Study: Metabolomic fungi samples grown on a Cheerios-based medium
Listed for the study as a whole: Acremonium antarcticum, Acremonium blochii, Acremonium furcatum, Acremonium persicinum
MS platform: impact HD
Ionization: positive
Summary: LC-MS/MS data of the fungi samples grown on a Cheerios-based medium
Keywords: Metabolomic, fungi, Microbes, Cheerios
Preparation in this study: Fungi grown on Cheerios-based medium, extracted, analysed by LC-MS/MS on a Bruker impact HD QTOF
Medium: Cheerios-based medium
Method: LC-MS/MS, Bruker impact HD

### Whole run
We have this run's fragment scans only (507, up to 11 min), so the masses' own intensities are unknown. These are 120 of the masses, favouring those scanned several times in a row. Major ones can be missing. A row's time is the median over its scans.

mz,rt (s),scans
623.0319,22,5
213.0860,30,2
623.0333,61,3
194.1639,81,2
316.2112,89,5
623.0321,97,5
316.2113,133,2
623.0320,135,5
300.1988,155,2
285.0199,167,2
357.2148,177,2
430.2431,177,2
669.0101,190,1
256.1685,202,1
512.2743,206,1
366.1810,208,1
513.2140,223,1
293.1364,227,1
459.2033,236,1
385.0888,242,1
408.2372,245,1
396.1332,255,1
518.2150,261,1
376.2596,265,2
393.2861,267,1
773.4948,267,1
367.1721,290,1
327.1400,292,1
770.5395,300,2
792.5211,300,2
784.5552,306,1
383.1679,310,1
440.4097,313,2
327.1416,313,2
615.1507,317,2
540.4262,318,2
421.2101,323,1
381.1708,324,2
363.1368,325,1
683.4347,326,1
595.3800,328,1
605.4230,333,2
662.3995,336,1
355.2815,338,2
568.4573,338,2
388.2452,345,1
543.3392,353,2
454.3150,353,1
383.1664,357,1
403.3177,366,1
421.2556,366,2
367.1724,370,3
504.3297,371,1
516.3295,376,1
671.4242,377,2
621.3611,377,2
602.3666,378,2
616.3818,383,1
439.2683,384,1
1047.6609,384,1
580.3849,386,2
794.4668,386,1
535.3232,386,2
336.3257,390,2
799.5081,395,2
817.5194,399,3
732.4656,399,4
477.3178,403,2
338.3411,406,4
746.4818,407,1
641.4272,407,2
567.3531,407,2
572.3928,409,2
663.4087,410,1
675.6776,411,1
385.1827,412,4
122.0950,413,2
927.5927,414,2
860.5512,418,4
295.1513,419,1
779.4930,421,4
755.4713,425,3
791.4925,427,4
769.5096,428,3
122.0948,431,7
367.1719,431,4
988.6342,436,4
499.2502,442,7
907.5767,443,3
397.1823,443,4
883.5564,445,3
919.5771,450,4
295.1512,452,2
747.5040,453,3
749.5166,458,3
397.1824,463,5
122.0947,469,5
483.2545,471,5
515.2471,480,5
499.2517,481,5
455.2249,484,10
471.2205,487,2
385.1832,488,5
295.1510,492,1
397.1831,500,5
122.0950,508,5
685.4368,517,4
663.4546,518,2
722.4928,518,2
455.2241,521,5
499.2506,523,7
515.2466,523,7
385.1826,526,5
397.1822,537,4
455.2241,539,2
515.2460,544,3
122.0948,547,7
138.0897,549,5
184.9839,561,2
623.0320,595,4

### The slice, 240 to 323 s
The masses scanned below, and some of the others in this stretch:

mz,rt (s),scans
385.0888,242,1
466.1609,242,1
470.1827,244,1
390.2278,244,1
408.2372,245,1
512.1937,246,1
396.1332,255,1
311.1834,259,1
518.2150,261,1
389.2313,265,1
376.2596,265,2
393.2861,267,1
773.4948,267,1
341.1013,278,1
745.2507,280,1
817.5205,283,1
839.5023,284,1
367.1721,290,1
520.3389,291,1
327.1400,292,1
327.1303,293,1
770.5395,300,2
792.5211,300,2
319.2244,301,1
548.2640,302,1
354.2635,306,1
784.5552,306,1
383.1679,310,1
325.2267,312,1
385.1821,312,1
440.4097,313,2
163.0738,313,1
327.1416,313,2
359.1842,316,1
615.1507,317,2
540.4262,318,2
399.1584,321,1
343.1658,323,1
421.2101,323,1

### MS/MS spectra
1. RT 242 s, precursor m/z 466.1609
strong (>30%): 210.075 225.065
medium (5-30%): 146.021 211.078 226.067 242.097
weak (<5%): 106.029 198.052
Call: Candidate ion formulas, none certain: C24H24N3O7+, score 0.24.

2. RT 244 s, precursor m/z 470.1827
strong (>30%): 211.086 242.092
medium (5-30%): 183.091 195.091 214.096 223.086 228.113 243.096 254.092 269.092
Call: Likely formula C26H23N5O4 ([M+H]+, ion C26H24N5O4+). Estimated probability 0.84. Likely class: Diazanaphthalenes.
Chance of each structure for C26H23N5O4 [M+H]+: 0.24 Fumiquinazoline K, CN1C(=O)C2CC3(O)c4ccccc4N4C(=O)C5(CC5)N(CC1c1nc5ccccc5c(=O)n12)C43; 0.03 C=C1c2nc3ccccc3c(=O)n2C(CC2(O)c3ccccc3N3C(=O)C4(CC4)NC32)C(=O)N1C (in silico); 0.73 something else
Assigned peaks: 228.113: C15H16O2+•; 223.086: C14H11N2O+; 214.096: C12H12N3O+; 211.086: C13H11N2O+; 195.091: C13H11N2+

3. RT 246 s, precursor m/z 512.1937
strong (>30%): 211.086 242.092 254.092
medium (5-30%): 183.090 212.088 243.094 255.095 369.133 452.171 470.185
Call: Likely formula C28H25N5O5 ([M+H]+, ion C28H26N5O5+). Estimated probability 0.78. Likely class: Diazanaphthalenes.
Chance of each structure: 0.07 CC(=O)OC1(CC2C(=O)N(C)C(C)(O)c3nc4ccccc4c(=O)n32)c2ccccc2N2C(=O)C3(CC3)NC21 as [M+H-H2O]+ (in silico); 0.05 Fumiquinazoline P, C=C1c2nc3ccccc3c(=O)n2C(CC2(O)c3ccccc3N3C(=O)C4(CC4)N(C(C)=O)C32)C(=O)N1C as [M+H]+; 0.04 Fumiquinazoline N, CC(=O)N1C2N(C(=O)C13CC3)c1ccccc1C2(O)CC1C(=O)N(C)C(C)(O)c2nc3ccccc3c(=O)n21 as [M+H-H2O]+; 0.84 something else
Assigned peaks: 254.092: C16H14O3+•; 211.086: C13H11N2O+; 183.090: C12H11N2+

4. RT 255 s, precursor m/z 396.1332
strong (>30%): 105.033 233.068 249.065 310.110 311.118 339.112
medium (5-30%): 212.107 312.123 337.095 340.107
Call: No annotation.

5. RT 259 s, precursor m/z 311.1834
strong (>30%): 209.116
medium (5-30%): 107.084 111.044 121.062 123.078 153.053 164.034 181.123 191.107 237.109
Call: Likely formula C17H26O5 ([M+H]+, ion C17H27O5+). Estimated probability 0.85.
Assigned peaks: 209.116: C12H17O3+; 153.053: C8H9O3+; 123.078: C8H11O+; 111.044: C6H7O2+; 107.084: C8H11+

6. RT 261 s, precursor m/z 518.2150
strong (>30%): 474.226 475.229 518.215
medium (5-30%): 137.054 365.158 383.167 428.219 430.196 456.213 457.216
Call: The ion is C28H33NNaO7+.

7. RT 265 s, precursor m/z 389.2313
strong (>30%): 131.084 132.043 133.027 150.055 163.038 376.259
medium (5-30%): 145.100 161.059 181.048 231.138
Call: Likely formula C23H32O5 ([M+H]+, ion C23H33O5+). Estimated probability 0.90.
Chance of each structure for C23H32O5 [M+H]+: 0.10 Mer-NF5003E, CC1CCC2C(C)(C)C(O)CCC2(C)C12Cc1c(O)cc(CO)c(C=O)c1O2; 0.09 Myrothecisin D, CC1CCC2C(=CCC(O)C2(C)C)C1(C)Cc1c(O)cc(CO)c(C=O)c1O; 0.09 CC1CCC2C(C)(C)C(O)CCC2(C)C12Cc1c(cc(CO)c(C=O)c1O)O2; 0.72 something else
Assigned peaks: 181.048: C9H9O4+; 163.038: C9H7O3+; 161.059: C10H9O2+; 145.100: C11H13+; 133.027: C8H5O2+; 131.084: C10H11+

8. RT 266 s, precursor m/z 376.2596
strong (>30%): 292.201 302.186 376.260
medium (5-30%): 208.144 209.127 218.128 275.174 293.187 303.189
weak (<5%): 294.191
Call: Candidate ion formulas, none certain: C21H34N3O3+, score 0.85. The first would be C21H33N3O3 as [M+H]+. Under C21H34N3O3+: assigned ions: 275.174 C16H23N2O2+, 209.127 C11H17N2O2+.

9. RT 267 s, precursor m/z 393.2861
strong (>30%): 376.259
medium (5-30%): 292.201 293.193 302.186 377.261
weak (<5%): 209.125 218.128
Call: Tentatively CC(C)(C)C(=O)Nc1cc(NC(=O)C(C)(C)C)cc(NC(=O)C(C)(C)C)c1 (C21H33N3O3, [M+NH4]+). Estimated probability 0.64. Likely class: Benzene and substituted derivatives.
Chance of each structure for C21H33N3O3 [M+NH4]+: 0.64 CC(C)(C)C(=O)Nc1cc(NC(=O)C(C)(C)C)cc(NC(=O)C(C)(C)C)c1; 0.05 N-[3,5-bis(2-methylbutanoylamino)phenyl]-2-methylbutanamide, CCC(C)C(=O)Nc1cc(NC(=O)C(C)CC)cc(NC(=O)C(C)CC)c1; 0.31 something else
Assigned peaks: 376.259: C21H34N3O3+ loss of NH3; 302.186: C19H26O3+•; 293.193: C15H25N4O2+; 218.128: C12H16N3O+; 209.125: C11H17N2O2+

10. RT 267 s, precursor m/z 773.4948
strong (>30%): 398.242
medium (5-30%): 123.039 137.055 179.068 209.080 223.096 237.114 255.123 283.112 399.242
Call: Comes out with scan 9, and the two masses fit one molecule, C21H33N3O3, as [M+NH4]+ there and [2M+Na]+ here. Tentatively CC(C)(C)C(=O)Nc1cc(NC(=O)C(C)(C)C)cc(NC(=O)C(C)(C)C)c1 (C21H33N3O3, [2M+Na]+). Estimated probability 0.57. Likely class: Benzene and substituted derivatives. This ion alone may not settle the call.
Assigned peaks: 255.123: C14H15N4O+; 179.068: C10H11O3+; 137.055: C3H9N2O4+

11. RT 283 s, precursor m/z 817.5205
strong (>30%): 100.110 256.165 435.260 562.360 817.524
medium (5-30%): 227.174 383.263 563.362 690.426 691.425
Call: Tentative composition C41H69N8O9+. Estimated probability 0.66.
Assigned peaks: 227.174: C12H23N2O2+; 100.110: C6H14N+

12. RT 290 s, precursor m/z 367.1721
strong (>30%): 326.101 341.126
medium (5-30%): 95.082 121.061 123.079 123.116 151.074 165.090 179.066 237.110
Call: Tentative composition C17H28NaO7+. The call may need more than this one scan. Much of the strong signal is not assigned to this ion.

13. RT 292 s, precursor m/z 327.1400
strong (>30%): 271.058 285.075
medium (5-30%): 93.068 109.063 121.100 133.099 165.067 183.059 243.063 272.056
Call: Tentative composition C14H24NaO7+. The call may need more than this one scan.

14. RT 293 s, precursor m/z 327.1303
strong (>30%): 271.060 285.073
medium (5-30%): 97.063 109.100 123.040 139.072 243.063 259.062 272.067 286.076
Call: By mass alone: 109.100 C8H13+.

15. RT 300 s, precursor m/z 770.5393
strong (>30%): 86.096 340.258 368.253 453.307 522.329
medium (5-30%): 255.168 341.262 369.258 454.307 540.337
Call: [M+H]+ of C38H71N7O9; a weak lead is CCCCCCCC(=O)NCC(=O)NC(C)C(=O)NC(CC(C)C)C(=O)NC(C)(C)C(=O)NC(CO)C(=O)NC(C(=O)NC(CO)CC(C)C)C(C)CC or something close to it. Estimated probability 0.52.
Chance of each structure for C38H71N7O9 [M+H]+: 0.23 CCCCCCCC(=O)NCC(=O)NC(C)C(=O)NC(CC(C)C)C(=O)NC(C)(C)C(=O)NC(CO)C(=O)NC(C(=O)NC(CO)CC(C)C)C(C)CC; 0.77 something else
Assigned peaks: 540.337: C26H46N5O7+; 522.329: C28H46N2O7+•; 453.307: C25H43NO6+•; 255.168: C13H23N2O3+; 86.096: C5H12N+

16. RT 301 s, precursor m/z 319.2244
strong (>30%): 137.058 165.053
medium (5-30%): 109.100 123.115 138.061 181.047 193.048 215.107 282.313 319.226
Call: Tentative composition C20H31O3+. Estimated probability 0.76.
Assigned peaks: 319.226: C20H31O3+ (precursor); 165.053: C9H9O3+; 137.058: C8H9O2+; 123.115: C9H15+; 109.100: C8H13+

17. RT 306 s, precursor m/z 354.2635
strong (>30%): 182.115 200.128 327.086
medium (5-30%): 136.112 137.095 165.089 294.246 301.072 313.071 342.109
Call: Tentative composition C20H36NO4+. Estimated probability 0.85.
Assigned peaks: 200.128: C10H18NO3+; 182.115: C10H16NO2+; 165.089: C10H13O2+; 137.095: C9H13O+; 136.112: C9H14N+

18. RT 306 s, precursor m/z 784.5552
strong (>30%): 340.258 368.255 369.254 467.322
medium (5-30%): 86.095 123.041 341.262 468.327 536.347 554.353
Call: [M+H]+ of C39H73N7O9; a weak lead is CCCCCCCC(=O)NCC(=O)NC(C)C(=O)NC(CC(C)C)C(=O)NC(C)(CC)C(=O)NC(CO)C(=O)NC(C(=O)NC(CO)CC(C)C)C(C)CC or something close to it. Estimated probability 0.52. Likely class: Polypeptides.
Chance of each structure for C39H73N7O9 [M+H]+: 0.26 CCCCCCCC(=O)NCC(=O)NC(C)C(=O)NC(CC(C)C)C(=O)NC(C)(CC)C(=O)NC(CO)C(=O)NC(C(=O)NC(CO)CC(C)C)C(C)CC; 0.74 something else
Assigned peaks: 554.353: C27H48N5O7+; 536.347: C25H50N3O9+; 467.322: C24H43N4O5+; 340.258: C18H34N3O3+; 86.095: C5H12N+

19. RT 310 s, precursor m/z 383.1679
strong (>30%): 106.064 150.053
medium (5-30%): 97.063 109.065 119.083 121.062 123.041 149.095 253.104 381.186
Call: By mass alone: 149.095 C10H13O+, 109.065 C7H9O+, 106.064 C7H8N+.

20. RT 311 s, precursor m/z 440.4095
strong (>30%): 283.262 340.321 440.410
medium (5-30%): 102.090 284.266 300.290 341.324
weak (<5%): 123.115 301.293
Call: Tentative composition C27H54NO3+. This scan alone may not settle the call.

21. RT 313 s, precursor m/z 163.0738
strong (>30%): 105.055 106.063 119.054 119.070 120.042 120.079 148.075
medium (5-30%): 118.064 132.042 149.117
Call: By mass alone: 118.064 C8H8N+, 106.063 C7H8N+.

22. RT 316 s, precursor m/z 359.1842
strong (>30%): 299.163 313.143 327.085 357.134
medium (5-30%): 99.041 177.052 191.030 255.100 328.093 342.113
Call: The ion is C21H27O5+. This scan alone may not settle the call. Much of the strong signal is not assigned to this ion.

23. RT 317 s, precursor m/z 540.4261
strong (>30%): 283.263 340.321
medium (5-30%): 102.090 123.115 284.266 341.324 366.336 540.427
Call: Tentative composition C31H58NO6+. This scan alone may not settle the call.

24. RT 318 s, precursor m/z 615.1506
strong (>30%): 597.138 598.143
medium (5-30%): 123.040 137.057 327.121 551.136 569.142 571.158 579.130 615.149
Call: The ion is C33H27O12+.

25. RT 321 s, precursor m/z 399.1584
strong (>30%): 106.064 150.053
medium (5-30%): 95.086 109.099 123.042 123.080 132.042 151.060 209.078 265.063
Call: By mass alone: 123.080 C8H11O+, 106.064 C7H8N+.

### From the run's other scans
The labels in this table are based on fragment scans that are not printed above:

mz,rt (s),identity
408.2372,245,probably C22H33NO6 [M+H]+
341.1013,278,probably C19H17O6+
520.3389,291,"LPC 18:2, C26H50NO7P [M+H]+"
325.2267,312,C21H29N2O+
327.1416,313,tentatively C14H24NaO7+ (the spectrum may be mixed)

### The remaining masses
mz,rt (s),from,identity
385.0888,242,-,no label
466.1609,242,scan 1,no label
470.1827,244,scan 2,probably C26H23N5O4 [M+H]+
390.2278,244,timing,probably [M+H-H2O]+ of the molecule that gives 408.2372 (C22H33NO6)
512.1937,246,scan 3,probably C28H25N5O5 [M+H]+
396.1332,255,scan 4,no label
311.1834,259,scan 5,probably C17H26O5 [M+H]+
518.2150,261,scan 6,probably C28H33NNaO7+
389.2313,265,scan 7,probably C23H32O5 [M+H]+
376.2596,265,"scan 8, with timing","probably [M+H]+ of the molecule that gives 393.2861 (C21H33N3O3), usually a lab contaminant"
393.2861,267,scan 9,"tentatively CC(C)(C)C(=O)Nc1cc(NC(=O)C(C)(C)C)cc(NC(=O)C(C)(C)C)c1, C21H33N3O3 [M+NH4]+, usually a lab contaminant"
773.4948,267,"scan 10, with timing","probably [2M+Na]+ of the molecule that gives 393.2861 (C21H33N3O3), usually a lab contaminant"
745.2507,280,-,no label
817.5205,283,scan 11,tentatively C41H69N8O9+
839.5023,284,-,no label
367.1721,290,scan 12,tentatively C17H28NaO7+ (the spectrum may be mixed)
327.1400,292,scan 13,tentatively C14H24NaO7+
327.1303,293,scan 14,no label
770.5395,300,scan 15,"tentatively CCCCCCCC(=O)NCC(=O)NC(C)C(=O)NC(CC(C)C)C(=O)NC(C)(C)C(=O)NC(CO)C(=O)NC(C(=O)NC(CO)CC(C)C)C(C)CC or an isomer, C38H71N7O9 [M+H]+"
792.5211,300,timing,probably [M+Na]+ of the molecule that gives 770.5395 (C38H71N7O9)
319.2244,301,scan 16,tentatively C20H31O3+
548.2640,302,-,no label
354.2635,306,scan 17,tentatively C20H36NO4+
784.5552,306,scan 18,"tentatively CCCCCCCC(=O)NCC(=O)NC(C)C(=O)NC(CC(C)C)C(=O)NC(C)(CC)C(=O)NC(CO)C(=O)NC(C(=O)NC(CO)CC(C)C)C(C)CC or an isomer, C39H73N7O9 [M+H]+"
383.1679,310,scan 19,no label
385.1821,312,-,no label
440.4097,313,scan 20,tentatively C27H54NO3+
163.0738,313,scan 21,no label
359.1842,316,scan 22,probably C21H27O5+ (the spectrum may be mixed)
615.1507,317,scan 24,probably C33H27O12+
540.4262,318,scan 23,tentatively C31H58NO6+
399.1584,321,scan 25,no label
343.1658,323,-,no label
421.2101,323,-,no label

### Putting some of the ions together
- At 245 s, 2 masses probably come from one molecule, C22H33NO6: 408.2372 [M+H]+ and 390.2278 [M+H-H2O]+.
- At 267 s, 3 masses probably come from one molecule, tentatively CC(C)(C)C(=O)Nc1cc(NC(=O)C(C)(C)C)cc(NC(=O)C(C)(C)C)c1 (C21H33N3O3), usually a lab contaminant: 393.2861 [M+NH4]+, 376.2596 [M+H]+ and 773.4948 [2M+Na]+.
- At 300 s, 2 masses probably come from one molecule, tentatively CCCCCCCC(=O)NCC(=O)NC(C)C(=O)NC(CC(C)C)C(=O)NC(C)(C)C(=O)NC(CO)C(=O)NC(C(=O)NC(CO)CC(C)C)C(C)CC or an isomer (C38H71N7O9): 770.5395 [M+H]+ and 792.5211 [M+Na]+.